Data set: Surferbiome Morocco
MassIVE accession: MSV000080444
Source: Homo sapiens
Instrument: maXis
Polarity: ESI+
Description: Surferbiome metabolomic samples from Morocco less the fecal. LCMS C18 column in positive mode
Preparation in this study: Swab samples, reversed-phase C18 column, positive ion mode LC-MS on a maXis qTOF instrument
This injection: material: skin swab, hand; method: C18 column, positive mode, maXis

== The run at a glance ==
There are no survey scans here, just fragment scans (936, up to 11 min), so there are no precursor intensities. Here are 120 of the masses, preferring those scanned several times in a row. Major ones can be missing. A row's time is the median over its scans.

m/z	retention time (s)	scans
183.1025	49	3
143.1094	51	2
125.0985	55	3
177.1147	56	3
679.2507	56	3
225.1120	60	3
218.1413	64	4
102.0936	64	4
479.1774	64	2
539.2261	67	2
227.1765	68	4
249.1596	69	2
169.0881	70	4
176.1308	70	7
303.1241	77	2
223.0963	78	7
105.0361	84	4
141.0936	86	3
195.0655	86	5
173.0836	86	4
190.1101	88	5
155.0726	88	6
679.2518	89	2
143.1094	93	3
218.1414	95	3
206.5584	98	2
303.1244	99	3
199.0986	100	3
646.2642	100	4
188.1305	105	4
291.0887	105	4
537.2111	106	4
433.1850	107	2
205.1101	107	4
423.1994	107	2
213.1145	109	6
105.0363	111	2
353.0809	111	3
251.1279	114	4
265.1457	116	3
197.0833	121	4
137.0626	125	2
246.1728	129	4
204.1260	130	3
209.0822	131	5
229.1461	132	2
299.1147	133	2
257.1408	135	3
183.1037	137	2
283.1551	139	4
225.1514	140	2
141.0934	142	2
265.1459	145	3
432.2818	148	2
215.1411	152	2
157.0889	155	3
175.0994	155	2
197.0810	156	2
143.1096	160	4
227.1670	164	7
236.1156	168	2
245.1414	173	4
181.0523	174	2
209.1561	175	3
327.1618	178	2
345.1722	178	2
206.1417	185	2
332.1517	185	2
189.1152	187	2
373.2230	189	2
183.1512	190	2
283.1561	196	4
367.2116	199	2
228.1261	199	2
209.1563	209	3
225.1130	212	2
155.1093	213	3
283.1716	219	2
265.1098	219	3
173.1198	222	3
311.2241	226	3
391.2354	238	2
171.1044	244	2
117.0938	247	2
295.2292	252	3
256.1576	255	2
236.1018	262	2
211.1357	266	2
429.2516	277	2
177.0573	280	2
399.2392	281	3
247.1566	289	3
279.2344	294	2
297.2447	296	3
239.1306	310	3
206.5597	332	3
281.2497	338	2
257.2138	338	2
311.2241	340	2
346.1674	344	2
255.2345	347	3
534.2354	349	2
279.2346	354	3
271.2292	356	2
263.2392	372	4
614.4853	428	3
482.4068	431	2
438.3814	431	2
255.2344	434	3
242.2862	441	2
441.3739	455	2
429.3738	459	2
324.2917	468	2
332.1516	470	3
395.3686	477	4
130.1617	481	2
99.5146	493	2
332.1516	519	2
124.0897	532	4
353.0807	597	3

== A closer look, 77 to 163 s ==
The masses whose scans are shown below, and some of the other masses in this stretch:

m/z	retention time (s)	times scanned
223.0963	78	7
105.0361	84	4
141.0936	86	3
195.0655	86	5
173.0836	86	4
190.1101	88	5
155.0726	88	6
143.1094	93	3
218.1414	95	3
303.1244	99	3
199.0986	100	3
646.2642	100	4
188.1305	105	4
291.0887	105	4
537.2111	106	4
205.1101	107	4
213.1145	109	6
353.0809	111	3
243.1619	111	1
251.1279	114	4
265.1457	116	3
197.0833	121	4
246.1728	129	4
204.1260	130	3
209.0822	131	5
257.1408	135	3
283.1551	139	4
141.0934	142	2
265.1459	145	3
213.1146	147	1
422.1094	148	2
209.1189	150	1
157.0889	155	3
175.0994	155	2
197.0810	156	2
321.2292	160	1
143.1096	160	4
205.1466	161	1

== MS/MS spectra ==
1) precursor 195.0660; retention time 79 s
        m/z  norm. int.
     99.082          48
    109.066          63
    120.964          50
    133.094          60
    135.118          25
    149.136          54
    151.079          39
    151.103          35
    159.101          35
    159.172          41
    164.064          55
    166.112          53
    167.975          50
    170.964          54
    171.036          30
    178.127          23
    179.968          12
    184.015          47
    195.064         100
Ion formula probably C8H12NaO4+. This ion alone may not settle the call. Some main peaks are unassigned, so the spectrum may be mixed.

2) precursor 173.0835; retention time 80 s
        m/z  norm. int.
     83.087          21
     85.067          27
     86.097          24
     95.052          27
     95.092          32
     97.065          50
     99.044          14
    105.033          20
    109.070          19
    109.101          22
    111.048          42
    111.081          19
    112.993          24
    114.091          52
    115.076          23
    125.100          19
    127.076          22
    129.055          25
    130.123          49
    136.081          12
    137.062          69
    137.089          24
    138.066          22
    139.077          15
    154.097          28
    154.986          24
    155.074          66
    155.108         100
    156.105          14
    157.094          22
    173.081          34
Mass differences fit H2O to 155.074, 2 H2O to 137.062. Small ions: 95.052 C6H7O+, 86.097 C5H12N+, 85.067 C5H9O+, 83.087 C6H11+.

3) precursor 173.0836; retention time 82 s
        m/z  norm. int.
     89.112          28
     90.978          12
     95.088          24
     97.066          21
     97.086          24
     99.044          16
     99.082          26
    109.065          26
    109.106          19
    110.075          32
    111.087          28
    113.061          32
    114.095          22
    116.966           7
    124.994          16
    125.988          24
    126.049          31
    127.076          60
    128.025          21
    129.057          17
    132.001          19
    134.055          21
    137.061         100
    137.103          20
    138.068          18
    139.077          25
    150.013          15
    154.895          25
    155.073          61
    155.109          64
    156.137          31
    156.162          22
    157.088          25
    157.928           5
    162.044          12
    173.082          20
Ion formula probably C8H13O4+.

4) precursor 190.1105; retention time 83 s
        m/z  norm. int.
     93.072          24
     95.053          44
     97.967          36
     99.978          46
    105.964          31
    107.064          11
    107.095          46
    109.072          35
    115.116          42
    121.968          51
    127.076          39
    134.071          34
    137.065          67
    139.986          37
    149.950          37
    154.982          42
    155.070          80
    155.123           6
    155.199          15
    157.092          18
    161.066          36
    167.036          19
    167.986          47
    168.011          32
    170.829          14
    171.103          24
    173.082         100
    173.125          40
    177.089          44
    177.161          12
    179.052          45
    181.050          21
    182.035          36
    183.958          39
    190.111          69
Ion formula probably C8H16NO4+. A better scan would help confirm this. Some main peaks are unassigned, so the spectrum may be mixed.

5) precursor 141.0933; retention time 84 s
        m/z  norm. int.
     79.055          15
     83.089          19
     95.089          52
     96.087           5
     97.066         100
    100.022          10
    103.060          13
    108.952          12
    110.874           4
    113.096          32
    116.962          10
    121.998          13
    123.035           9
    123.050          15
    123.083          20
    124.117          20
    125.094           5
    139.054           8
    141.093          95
Ion formula C8H13O2+; adduct and structure open. A better scan would help confirm this.
Peak assignments: m/z 141.093 C8H13O2+ precursor; m/z 123.083 C8H11O+ (loss of H2O); m/z 113.096 C7H13O+ (loss of CO); m/z 97.066 C6H9O+ (loss of C2H4O); m/z 79.055 C6H7+ (loss of C2H6O2)

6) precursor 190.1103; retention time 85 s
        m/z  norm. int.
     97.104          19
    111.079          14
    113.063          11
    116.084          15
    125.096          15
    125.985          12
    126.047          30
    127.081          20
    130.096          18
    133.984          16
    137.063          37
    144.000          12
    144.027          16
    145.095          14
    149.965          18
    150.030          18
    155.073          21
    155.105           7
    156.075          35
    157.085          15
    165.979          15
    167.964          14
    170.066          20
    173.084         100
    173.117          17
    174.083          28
Ion formula probably C8H16NO4+. A better scan would help confirm this. Some main peaks are unassigned, so the spectrum may be mixed.

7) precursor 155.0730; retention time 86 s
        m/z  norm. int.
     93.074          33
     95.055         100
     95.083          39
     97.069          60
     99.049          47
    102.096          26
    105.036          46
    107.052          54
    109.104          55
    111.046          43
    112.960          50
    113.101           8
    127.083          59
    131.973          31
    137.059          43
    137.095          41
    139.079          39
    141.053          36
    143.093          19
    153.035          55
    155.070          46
Ion formula probably C8H11O3+. A better scan would help confirm this. Some main peaks are unassigned, so the spectrum may be mixed.

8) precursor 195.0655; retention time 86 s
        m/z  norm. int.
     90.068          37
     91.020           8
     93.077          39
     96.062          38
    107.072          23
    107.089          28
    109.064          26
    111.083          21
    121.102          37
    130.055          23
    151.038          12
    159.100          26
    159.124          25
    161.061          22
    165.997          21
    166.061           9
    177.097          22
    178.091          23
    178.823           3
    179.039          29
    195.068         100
Mass differences fit C3H2O3 to 109.064. Small ions: 111.083 C7H11O+.

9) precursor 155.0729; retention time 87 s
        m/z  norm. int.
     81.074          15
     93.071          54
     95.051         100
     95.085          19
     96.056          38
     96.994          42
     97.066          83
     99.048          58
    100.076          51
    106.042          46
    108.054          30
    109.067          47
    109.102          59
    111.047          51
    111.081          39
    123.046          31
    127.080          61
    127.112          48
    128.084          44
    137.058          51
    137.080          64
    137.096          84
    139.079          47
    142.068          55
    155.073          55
Ion formula probably C8H11O3+. A better scan would help confirm this.

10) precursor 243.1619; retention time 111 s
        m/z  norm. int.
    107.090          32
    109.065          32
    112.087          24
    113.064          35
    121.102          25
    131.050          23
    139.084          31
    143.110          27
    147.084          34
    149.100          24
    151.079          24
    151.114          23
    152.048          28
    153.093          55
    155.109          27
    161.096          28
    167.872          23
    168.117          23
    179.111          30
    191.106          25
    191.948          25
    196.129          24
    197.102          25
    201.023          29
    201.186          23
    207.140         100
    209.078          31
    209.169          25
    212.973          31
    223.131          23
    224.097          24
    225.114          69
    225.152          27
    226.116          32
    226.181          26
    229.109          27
Ion formula probably C13H23O4+. The call may need more than this one scan. Some main peaks are unassigned, so the spectrum may be mixed.

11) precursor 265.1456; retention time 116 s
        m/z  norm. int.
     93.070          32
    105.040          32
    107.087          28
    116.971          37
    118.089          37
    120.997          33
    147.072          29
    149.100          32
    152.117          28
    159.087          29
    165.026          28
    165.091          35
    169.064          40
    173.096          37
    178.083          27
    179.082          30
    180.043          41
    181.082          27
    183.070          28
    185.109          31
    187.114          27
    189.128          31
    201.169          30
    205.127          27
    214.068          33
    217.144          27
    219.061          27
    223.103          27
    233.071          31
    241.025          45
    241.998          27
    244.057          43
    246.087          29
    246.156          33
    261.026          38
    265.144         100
Ion formula probably C15H21O4+. Some main peaks are unassigned, so the spectrum may be mixed.

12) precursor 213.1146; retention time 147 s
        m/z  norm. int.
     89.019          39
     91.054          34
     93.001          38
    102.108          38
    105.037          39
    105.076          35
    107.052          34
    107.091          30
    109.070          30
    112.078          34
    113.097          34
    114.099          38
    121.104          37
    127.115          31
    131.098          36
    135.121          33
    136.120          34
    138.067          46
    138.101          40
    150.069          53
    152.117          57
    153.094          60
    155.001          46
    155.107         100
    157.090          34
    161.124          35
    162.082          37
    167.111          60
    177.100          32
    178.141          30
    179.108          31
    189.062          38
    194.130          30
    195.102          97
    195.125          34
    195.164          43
Ion formula probably C11H17O4+. Some main peaks are unassigned, so the spectrum may be mixed.

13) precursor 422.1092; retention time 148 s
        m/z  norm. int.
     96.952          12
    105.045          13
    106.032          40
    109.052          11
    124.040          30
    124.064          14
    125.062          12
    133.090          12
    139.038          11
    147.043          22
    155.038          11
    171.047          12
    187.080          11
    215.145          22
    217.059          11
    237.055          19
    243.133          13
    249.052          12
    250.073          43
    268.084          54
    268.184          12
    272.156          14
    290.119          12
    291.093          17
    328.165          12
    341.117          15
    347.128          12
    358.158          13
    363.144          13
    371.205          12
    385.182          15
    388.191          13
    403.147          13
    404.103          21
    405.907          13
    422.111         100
Candidate ion formulas, none certain: C19H19F2N3O4P+ 0.25; C22H21N3O2PS+ 0.09. Small ions: 125.062 C7H9O2+.

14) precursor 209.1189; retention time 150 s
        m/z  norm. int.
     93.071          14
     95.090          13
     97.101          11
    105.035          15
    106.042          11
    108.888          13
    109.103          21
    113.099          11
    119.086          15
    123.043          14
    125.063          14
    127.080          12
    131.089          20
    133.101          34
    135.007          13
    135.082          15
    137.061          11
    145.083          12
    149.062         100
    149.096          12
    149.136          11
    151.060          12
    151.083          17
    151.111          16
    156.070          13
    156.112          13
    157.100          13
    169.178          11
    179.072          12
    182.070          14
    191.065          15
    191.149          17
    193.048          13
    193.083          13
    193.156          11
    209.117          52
Ion formula C12H17O3+; adduct and structure open.

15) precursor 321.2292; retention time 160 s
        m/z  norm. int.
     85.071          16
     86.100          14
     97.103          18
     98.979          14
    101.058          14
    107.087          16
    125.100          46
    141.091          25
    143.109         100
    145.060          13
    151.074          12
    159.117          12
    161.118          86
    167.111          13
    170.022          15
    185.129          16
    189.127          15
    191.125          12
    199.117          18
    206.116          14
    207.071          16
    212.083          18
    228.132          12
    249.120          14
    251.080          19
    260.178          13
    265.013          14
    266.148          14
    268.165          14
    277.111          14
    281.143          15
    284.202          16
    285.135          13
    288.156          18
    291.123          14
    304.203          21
Ion formula C16H33O6+; adduct and structure open. A better scan would help confirm this.

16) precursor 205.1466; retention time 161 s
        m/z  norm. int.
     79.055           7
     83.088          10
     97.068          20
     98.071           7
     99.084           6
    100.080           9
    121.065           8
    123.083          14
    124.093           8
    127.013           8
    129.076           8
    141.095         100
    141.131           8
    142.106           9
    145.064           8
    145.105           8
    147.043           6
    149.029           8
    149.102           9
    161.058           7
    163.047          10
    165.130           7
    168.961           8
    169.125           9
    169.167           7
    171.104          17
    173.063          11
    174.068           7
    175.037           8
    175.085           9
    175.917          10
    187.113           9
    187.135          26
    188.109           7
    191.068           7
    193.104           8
Ion formula probably C10H21O4+. The call may need more than this one scan. Some main peaks are unassigned, so the spectrum may be mixed.

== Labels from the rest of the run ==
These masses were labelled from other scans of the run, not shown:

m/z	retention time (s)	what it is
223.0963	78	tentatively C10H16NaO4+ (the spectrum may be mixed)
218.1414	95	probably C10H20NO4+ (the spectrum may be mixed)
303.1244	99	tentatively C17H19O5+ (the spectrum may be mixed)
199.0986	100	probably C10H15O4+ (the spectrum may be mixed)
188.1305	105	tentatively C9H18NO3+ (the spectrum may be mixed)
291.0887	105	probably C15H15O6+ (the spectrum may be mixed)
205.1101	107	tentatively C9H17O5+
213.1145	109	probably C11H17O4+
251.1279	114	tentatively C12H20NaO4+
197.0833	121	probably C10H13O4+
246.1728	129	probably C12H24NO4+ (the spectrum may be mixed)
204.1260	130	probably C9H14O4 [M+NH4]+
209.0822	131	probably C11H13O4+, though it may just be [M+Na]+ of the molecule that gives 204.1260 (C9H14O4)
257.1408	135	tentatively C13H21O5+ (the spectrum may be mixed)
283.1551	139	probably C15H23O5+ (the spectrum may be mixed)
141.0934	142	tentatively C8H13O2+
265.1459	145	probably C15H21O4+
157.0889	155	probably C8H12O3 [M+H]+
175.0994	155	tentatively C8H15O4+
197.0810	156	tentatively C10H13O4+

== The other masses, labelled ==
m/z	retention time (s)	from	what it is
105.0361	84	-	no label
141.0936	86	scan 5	probably C8H13O2+
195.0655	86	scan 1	tentatively C8H12NaO4+ (the spectrum may be mixed)
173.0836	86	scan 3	tentatively C8H13O4+
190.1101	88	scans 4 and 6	tentatively C8H16NO4+ (the spectrum may be mixed)
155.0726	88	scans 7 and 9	tentatively C8H11O3+ (the spectrum may be mixed)
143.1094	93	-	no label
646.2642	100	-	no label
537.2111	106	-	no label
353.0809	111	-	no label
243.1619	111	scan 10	tentatively C13H23O4+ (the spectrum may be mixed)
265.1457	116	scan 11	tentatively C15H21O4+ (the spectrum may be mixed)
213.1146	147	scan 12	tentatively C11H17O4+ (the spectrum may be mixed)
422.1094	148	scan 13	no label
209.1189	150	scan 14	probably C12H17O3+
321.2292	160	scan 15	probably C16H33O6+
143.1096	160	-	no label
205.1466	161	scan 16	tentatively C10H21O4+ (the spectrum may be mixed)